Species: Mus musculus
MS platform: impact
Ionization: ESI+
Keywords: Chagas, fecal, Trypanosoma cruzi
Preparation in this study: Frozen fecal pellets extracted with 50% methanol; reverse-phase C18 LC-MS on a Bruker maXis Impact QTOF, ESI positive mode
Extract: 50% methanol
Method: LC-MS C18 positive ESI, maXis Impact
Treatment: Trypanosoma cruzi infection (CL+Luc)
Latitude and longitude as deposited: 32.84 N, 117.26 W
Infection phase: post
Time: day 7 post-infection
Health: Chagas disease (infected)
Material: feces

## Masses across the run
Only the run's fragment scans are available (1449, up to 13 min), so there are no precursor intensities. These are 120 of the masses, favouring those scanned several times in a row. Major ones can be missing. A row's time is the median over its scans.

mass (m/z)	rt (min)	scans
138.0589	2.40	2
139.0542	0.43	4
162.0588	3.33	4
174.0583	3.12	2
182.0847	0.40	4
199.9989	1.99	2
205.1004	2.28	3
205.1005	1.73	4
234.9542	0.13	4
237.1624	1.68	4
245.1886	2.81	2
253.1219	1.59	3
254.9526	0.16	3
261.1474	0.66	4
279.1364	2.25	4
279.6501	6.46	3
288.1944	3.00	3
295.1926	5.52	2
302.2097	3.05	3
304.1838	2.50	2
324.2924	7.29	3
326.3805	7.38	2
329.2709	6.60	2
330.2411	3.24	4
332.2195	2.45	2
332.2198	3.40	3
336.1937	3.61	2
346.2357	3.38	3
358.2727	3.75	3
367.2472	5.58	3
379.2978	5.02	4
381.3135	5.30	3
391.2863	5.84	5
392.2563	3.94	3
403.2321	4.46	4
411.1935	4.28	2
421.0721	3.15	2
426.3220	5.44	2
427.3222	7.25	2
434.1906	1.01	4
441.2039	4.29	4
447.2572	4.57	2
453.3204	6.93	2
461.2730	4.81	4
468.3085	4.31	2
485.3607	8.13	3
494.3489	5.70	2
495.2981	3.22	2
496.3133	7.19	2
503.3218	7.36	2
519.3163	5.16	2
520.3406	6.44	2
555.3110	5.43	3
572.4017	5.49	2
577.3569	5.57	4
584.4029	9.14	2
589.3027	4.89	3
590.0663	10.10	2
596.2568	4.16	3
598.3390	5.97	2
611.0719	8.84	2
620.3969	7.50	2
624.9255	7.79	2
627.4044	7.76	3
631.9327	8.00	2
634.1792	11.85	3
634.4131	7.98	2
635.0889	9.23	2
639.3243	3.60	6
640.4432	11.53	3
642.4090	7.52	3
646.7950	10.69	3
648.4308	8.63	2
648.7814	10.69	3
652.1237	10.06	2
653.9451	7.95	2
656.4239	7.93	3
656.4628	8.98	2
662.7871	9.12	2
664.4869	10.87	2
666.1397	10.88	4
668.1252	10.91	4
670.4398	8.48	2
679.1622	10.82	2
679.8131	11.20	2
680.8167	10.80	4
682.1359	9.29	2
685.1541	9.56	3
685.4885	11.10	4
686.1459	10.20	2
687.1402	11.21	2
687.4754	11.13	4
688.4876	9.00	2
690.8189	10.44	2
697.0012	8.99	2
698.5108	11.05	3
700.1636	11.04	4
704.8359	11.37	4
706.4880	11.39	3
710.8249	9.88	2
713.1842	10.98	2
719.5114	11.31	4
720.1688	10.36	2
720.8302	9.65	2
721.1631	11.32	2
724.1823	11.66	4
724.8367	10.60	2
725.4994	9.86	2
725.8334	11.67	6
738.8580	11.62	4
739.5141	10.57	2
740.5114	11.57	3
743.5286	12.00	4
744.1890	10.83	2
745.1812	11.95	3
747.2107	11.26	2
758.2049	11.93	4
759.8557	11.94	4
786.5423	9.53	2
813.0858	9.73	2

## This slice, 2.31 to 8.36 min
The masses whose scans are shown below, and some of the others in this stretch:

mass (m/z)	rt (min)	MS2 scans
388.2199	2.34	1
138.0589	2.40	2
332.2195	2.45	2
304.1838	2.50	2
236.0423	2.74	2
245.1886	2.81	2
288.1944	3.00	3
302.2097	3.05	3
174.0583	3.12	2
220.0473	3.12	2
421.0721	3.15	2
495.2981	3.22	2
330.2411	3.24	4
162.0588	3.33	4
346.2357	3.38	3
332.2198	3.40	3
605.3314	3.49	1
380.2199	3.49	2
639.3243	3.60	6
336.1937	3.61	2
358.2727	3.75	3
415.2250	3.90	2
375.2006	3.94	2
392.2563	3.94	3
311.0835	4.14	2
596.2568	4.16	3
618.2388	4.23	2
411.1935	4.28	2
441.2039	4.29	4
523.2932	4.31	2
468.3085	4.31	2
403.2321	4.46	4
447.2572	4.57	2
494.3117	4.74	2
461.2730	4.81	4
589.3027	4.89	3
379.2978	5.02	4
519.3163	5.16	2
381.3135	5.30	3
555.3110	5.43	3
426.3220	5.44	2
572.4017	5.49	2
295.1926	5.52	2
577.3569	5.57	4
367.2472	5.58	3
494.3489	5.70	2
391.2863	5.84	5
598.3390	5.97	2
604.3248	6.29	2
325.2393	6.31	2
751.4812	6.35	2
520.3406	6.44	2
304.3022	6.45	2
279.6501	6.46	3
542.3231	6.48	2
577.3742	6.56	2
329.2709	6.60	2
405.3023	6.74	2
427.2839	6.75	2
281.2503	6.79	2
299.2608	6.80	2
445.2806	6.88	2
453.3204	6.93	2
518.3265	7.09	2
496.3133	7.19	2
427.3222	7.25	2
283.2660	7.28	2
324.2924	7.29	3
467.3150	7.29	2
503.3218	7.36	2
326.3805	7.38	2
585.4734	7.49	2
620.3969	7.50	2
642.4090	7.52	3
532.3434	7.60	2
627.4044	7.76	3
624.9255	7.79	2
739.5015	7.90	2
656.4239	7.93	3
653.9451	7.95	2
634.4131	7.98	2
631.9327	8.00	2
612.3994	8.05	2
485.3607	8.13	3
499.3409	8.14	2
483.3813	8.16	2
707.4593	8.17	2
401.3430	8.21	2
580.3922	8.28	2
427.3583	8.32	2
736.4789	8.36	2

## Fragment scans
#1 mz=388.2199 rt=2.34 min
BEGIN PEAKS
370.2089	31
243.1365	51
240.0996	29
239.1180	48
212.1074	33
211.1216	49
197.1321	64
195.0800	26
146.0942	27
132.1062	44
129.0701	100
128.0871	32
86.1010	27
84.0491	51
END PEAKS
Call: Ion C16H30N5O6+, likely [M+H]+ of C16H29N5O6; structure open. (p = 0.97).
Candidates for C16H29N5O6 [M+H]+, with the chance of each: Gln-Gln-Leu, CC(C)CC(NC(=O)C(CCC(N)=O)NC(=O)C(N)CCC(N)=O)C(=O)O, p=0.07; CC(C)CC(NC(=O)C(N)CCC(=O)NC(=O)C(N)CCC(N)=O)C(=O)O (in silico), p=0.05; Gln-Gln-Ile, CCC(C)C(NC(=O)C(CCC(N)=O)NC(=O)C(N)CCC(N)=O)C(=O)O, p=0.04; not listed, p=0.84
Fragment ions: 370.2089 = C16H28N5O5+ (loss of H2O); 243.1365 = C11H19N2O4+ (loss of C5H11N3O2); 240.0996 = C10H14N3O4+ (loss of C6H16N2O2); 212.1074 = C14H14NO+; 146.0942 = C5H12N3O2+; 129.0701 = C10H9+

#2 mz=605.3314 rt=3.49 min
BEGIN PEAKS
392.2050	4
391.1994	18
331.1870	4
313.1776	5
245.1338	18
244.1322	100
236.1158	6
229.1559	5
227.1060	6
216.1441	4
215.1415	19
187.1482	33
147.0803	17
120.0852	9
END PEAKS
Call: Ion C29H45N6O8+, likely [M+H]+ of C29H44N6O8; structure open. (p = 0.95). Likely class: Polypeptides.
Candidates for C29H44N6O8 [M+H]+, with the chance of each: CCC(C)C(NC(=O)C(N)C(C)O)C(=O)NC(Cc1ccccc1)C(=O)N1CCCC1C(=O)NC(CCC(N)=O)C(=O)O (in silico), p=0.11; not listed, p=0.89
Fragment ions: 229.1559 = C11H21N2O3+; 215.1415 = C10H19N2O3+; 187.1482 = C14H19+; 147.0803 = C10H11O+

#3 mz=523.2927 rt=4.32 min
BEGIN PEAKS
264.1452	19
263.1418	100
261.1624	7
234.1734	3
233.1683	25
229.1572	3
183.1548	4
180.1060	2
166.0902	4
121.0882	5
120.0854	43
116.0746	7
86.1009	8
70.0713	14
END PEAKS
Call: Composition C29H39N4O5+; not identified further. (p = 0.99).
Fragment ions: 263.1418 = C14H19N2O3+; 261.1624 = C15H21N2O2+

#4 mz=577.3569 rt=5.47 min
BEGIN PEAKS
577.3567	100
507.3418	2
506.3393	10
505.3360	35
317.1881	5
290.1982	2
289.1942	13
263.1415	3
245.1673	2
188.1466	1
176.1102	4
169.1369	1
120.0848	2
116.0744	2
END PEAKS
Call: Ion C27H54NaO11+, likely [M+Na]+ of C27H54O11; structure open. This ion alone may not settle the call. (p = 0.91)

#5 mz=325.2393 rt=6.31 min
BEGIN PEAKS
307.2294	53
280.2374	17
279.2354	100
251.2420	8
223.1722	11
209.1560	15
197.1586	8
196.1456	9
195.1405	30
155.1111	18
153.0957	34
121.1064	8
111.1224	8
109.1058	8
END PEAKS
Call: Best ion formula, uncertain: C19H33O4+. (p = 0.74).
Fragment ions: 307.2294 = C19H31O3+ (loss of H2O); 279.2354 = C18H31O2+ (loss of CH2O2); 223.1722 = C14H23O2+ (loss of C5H10O2); 209.1560 = C13H21O2+ (loss of C6H12O2); 195.1405 = C12H19O2+ (loss of C7H14O2)

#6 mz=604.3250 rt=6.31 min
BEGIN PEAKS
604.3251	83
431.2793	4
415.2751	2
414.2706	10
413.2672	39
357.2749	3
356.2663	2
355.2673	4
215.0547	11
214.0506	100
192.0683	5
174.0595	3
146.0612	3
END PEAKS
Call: Best ion formula, uncertain: C34H47NNaO7+. (p = 0.64).
Candidates for C34H47NO7 [M+Na]+, with the chance of each: CC(CCC(=O)O)C1CCC2C3C(O)CC4CC(OC(=O)CC5C(=O)Nc6ccccc65)CCC4(C)C3CC(O)C12C (in silico), p=0.23; not listed, p=0.77
Fragment ions: 604.3251 = precursor; 355.2673 = C24H35O2+; 192.0683 = C10H10NO3+

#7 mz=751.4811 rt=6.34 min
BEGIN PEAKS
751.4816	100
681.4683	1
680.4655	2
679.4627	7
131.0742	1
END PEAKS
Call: Best ion formula, uncertain: C36H72NaO14+. This ion alone may not settle the call. (p = 0.80)

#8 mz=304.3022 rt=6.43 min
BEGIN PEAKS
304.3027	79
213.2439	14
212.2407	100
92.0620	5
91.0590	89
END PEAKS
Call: Composition C21H38N+; not identified further. This scan alone may not settle the call. Much of the strong signal is not assigned to this ion.

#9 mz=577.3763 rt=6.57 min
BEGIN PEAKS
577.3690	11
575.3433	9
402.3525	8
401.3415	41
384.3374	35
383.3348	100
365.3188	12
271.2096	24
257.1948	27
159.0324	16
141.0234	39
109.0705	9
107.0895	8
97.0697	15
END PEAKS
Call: Ion C33H53O8+, likely [M+H]+ of C33H52O8; structure open. (p = 0.84).
Fragment ions: 401.3415 = C27H45O2+ (loss of C6H8O6); 383.3348 = C27H43O+ (loss of C6H10O7); 271.2096 = C19H27O+

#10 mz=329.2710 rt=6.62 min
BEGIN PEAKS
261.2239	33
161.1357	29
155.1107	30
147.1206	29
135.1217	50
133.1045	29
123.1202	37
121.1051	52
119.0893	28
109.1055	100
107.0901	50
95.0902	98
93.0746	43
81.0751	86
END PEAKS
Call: Composition C19H37O4+; not identified further. Much of the strong signal is not assigned to this ion.

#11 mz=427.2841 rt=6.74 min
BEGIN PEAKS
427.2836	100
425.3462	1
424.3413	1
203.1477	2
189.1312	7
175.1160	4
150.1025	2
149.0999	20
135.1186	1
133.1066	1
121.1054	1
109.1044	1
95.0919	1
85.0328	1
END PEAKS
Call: Best ion formula, uncertain: C25H40NaO4+. This ion alone may not settle the call.

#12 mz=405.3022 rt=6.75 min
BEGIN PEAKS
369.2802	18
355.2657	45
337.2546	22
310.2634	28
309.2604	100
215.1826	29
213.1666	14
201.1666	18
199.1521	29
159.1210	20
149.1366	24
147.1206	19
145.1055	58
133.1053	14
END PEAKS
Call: Putatively methyl (3alpha)-3-hydroxy-12-oxocholan-24-oate (C25H40O4, [M+H]+): COC(=O)CCC(C)C1CCC2C3CCC4CC(O)CCC4(C)C3CC(=O)C12C.
Fragment ions: 369.2802 = C25H37O2+ (loss of 2 H2O); 355.2657 = C24H35O2+; 337.2546 = C24H33O+; 309.2604 = C23H33+; 215.1826 = C16H23+ (loss of C9H18O4); 213.1666 = C16H21+ (loss of C9H20O4); 201.1666 = C15H21+

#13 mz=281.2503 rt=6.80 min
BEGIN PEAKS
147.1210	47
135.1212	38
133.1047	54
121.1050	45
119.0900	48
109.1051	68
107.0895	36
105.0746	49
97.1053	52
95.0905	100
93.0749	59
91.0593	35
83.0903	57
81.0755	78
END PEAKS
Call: Composition C18H33O2+; not identified further. Much of the strong signal is not assigned to this ion.

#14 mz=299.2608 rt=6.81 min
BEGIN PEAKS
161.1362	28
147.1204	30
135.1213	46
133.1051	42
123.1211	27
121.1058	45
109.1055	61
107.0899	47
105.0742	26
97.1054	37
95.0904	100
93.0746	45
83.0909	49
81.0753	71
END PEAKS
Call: Composition C18H35O3+; not identified further. This scan alone may not settle the call. Much of the strong signal is not assigned to this ion.

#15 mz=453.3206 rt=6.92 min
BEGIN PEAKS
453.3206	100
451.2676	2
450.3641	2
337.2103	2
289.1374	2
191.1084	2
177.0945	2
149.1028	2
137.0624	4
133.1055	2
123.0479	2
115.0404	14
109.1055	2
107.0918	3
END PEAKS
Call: Composition C24H46NaO6+; not identified further. This scan alone may not settle the call.

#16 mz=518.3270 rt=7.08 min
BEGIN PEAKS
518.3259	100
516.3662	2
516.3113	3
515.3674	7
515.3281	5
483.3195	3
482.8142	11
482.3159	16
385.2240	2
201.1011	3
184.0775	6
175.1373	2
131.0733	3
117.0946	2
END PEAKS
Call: Best ion formula, uncertain: C26H49NO7P+. This scan alone may not settle the call.

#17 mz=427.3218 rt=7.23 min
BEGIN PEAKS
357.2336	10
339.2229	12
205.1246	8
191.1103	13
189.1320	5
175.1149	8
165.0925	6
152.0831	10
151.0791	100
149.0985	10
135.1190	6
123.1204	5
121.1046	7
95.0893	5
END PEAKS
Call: Best ion formula, uncertain: C28H43O3+. Much of the strong signal is not assigned to this ion.

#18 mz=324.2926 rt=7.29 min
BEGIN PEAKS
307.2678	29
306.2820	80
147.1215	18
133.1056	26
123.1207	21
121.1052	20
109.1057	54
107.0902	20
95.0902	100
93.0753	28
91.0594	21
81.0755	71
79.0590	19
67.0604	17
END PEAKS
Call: Composition C20H38NO2+; not identified further. This scan alone may not settle the call. Much of the strong signal is not assigned to this ion.

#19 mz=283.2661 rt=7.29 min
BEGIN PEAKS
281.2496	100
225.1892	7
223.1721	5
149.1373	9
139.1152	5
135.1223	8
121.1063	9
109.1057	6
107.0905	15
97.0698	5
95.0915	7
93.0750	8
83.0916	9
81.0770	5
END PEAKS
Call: Best ion formula, uncertain: C18H35O2+.

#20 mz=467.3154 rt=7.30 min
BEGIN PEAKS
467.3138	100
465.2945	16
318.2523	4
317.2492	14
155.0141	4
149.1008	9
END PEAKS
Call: Best ion formula, uncertain: C28H44NaO4+. This scan alone may not settle the call.

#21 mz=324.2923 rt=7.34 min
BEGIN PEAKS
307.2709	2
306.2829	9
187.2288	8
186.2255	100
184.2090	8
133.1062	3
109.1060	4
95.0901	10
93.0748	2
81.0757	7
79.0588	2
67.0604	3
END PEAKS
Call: Composition C20H38NO2+; not identified further. Much of the strong signal is not assigned to this ion.

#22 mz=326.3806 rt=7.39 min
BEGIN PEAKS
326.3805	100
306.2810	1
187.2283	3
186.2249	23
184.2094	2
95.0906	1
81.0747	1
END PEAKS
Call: Best ion formula, uncertain: C22H48N+. This scan alone may not settle the call.

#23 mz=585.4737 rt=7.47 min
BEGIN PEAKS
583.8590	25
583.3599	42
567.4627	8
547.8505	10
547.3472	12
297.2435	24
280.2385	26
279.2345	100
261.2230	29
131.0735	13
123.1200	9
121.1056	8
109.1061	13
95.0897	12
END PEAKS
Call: Best ion formula, uncertain: C34H65O7+. This scan alone may not settle the call.

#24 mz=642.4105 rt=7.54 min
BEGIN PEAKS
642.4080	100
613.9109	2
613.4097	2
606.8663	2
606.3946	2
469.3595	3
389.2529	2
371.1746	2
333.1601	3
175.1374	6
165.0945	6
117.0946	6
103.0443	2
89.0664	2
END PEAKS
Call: Mass differences fit 2 H2O to 606.3946. No formula scored well. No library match.

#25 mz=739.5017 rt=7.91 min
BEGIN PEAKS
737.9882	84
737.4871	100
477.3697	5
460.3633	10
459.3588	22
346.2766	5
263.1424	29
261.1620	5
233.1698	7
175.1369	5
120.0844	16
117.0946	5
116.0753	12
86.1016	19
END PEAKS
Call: Best ion formula, uncertain: C42H67N4O7+. This scan alone may not settle the call.

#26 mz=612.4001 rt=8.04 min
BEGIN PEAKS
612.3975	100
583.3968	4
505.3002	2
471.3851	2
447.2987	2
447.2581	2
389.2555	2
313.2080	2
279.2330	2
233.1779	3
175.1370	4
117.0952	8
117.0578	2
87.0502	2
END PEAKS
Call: Mass differences fit C2H8NO4P to 471.3851. No formula scored well. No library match.

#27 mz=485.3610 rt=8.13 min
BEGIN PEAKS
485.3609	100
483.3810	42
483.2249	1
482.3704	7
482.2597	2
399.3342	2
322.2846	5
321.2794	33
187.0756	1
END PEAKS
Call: Composition C29H50NaO4+; not identified further. This ion alone may not settle the call.

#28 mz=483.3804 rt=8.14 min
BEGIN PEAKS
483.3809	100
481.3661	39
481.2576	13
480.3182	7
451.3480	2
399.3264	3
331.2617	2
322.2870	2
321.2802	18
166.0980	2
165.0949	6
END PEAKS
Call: Best ion formula, uncertain: C30H52NaO3+. This scan alone may not settle the call.

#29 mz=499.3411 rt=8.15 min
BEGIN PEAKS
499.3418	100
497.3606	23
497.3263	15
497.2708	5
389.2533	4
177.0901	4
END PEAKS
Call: Ion C29H48NaO5+, likely [M+Na]+ of C29H48O5; structure open.

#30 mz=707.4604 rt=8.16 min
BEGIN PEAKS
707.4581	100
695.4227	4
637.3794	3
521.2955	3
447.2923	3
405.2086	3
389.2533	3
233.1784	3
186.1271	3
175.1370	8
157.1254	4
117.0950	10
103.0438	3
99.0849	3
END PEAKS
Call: Best ion formula, uncertain: C34H68NaO13+. This scan alone may not settle the call.

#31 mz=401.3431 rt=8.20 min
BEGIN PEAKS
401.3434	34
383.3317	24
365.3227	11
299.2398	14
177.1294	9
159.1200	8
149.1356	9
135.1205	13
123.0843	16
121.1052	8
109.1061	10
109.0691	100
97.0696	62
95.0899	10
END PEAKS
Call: Ion C27H45O2+, likely [M+H]+ of C27H44O2; structure open. Much of the strong signal is not assigned to this ion.

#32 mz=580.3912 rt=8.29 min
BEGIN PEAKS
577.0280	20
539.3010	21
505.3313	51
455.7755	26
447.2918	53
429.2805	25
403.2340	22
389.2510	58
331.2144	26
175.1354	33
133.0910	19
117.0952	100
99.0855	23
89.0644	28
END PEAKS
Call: No formula scored well. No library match.

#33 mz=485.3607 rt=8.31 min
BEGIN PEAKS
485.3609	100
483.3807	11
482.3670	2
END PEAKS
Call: Composition C29H50NaO4+; not identified further. This ion alone may not settle the call.

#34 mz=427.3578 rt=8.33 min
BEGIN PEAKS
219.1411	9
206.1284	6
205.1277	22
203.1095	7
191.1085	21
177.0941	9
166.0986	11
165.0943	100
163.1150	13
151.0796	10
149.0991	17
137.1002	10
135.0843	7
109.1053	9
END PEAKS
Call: Composition C29H47O2+; not identified further. This scan alone may not settle the call. Much of the strong signal is not assigned to this ion.

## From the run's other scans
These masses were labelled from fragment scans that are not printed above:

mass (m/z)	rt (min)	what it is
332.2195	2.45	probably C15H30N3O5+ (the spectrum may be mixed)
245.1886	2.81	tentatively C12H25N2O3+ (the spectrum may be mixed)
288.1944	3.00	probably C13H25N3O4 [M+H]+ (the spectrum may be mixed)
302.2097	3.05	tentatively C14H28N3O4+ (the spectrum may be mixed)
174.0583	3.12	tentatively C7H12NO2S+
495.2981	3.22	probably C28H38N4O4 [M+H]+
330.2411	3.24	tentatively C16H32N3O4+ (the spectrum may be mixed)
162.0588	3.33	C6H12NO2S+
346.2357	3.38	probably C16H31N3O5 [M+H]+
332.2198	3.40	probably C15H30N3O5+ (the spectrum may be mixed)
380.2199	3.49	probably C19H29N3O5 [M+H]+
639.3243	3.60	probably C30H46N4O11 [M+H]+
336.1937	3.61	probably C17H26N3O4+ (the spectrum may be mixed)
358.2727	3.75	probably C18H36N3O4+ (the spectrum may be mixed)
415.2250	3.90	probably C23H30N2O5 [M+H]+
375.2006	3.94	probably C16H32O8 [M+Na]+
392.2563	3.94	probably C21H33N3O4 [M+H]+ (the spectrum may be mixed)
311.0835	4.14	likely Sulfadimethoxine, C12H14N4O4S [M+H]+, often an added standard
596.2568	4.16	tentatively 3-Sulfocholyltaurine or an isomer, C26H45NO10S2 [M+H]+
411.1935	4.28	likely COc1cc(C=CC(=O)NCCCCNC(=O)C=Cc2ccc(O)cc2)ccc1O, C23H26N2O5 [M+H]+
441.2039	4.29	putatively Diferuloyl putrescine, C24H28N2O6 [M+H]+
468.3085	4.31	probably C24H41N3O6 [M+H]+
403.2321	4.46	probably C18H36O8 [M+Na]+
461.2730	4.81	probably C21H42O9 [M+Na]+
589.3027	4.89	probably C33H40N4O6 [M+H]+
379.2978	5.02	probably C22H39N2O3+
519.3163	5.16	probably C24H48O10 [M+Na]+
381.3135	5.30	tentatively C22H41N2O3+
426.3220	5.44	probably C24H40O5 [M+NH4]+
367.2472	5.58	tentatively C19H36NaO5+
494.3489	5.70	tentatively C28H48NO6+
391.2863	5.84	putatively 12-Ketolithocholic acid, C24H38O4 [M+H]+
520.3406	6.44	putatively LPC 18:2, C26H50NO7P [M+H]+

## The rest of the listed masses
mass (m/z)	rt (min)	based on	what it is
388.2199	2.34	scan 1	probably C16H29N5O6 [M+H]+
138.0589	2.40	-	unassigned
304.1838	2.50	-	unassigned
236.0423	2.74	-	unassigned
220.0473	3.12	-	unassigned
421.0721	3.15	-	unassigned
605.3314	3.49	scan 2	probably C29H44N6O8 [M+H]+
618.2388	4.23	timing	probably [M+Na]+ of the molecule that gives 596.2568 (tentatively 3-Sulfocholyltaurine or an isomer)
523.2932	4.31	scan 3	C29H39N4O5+
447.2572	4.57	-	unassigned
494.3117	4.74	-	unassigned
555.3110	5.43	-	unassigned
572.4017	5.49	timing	probably [M+NH4]+ of the molecule that gives 577.3569 (C27H54O11)
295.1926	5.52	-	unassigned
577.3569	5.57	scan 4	probably C27H54O11 [M+Na]+
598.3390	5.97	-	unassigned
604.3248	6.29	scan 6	tentatively C34H47NNaO7+
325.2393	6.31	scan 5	tentatively C19H33O4+
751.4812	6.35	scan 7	tentatively C36H72NaO14+
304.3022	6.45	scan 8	probably C21H38N+ (the spectrum may be mixed)
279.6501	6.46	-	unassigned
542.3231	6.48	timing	probably [M+Na]+ of the molecule that gives 520.3406 (putatively LPC 18:2)
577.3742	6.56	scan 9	probably C33H52O8 [M+H]+
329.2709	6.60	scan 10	probably C19H37O4+ (the spectrum may be mixed)
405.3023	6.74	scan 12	putatively methyl (3alpha)-3-hydroxy-12-oxocholan-24-oate, C25H40O4 [M+H]+
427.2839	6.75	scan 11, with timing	probably [M+Na]+ of the molecule that gives 405.3023 (C25H40O4)
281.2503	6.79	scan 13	probably C18H33O2+ (the spectrum may be mixed)
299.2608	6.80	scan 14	probably C18H35O3+ (the spectrum may be mixed)
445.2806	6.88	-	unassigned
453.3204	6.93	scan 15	probably C24H46NaO6+
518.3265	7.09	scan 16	tentatively C26H49NO7P+, in a PEG-type series, so probably a contaminant
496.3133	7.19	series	likely a PEG-type polymer or detergent, in a series with steps of C2H4O
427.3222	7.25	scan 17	tentatively C28H43O3+ (the spectrum may be mixed)
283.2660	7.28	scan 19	tentatively C18H35O2+
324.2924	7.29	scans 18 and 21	probably C20H38NO2+ (the spectrum may be mixed)
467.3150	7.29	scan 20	tentatively C28H44NaO4+
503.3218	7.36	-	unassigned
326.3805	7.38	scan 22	tentatively C22H48N+
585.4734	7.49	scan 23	tentatively C34H65O7+
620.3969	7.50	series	likely a PEG-type polymer or detergent, in a series with steps of C2H4O
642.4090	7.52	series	likely a PEG-type polymer or detergent, in a series with steps of C2H4O
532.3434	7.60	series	likely a PEG-type polymer or detergent, in a series with steps of C2H4O
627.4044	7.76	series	likely a PEG-type polymer or detergent, in a series with steps of C2H4O
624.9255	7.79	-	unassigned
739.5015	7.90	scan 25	tentatively C42H67N4O7+
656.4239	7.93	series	likely a PEG-type polymer or detergent, in a series with steps of C2H4O
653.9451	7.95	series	likely a PEG-type polymer or detergent, in a series with steps of C2H4O
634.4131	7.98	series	likely a PEG-type polymer or detergent, in a series with steps of C2H4O
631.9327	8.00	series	likely a PEG-type polymer or detergent, in a series with steps of C2H4O
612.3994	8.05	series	likely a PEG-type polymer or detergent, in a series with steps of C2H4O
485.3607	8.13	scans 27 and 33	probably C29H50NaO4+
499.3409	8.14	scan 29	probably C29H48O5 [M+Na]+
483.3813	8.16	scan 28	tentatively C30H52NaO3+
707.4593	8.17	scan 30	tentatively C34H68NaO13+, in a PEG-type series, so probably a contaminant
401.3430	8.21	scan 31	probably C27H44O2 [M+H]+ (the spectrum may be mixed)
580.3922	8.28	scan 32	unassigned
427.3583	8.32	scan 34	probably C29H47O2+ (the spectrum may be mixed)
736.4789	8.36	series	likely a PEG-type polymer or detergent, in a series with steps of C2H4O

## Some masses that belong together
- At 4.16 min, 2 masses probably come from one molecule, tentatively 3-Sulfocholyltaurine or an isomer (C26H45NO10S2): 596.2568 [M+H]+ and 618.2388 [M+Na]+.
- At 5.57 min, 2 masses probably come from one molecule, C27H54O11: 577.3569 [M+Na]+ and 572.4017 [M+NH4]+.
- At 6.44 min, 2 masses probably come from one molecule, putatively LPC 18:2 (C26H50NO7P): 520.3406 [M+H]+ and 542.3231 [M+Na]+.
- At 6.74 min, 2 masses probably come from one molecule, putatively methyl (3alpha)-3-hydroxy-12-oxocholan-24-oate (C25H40O4): 405.3023 [M+H]+ and 427.2839 [M+Na]+.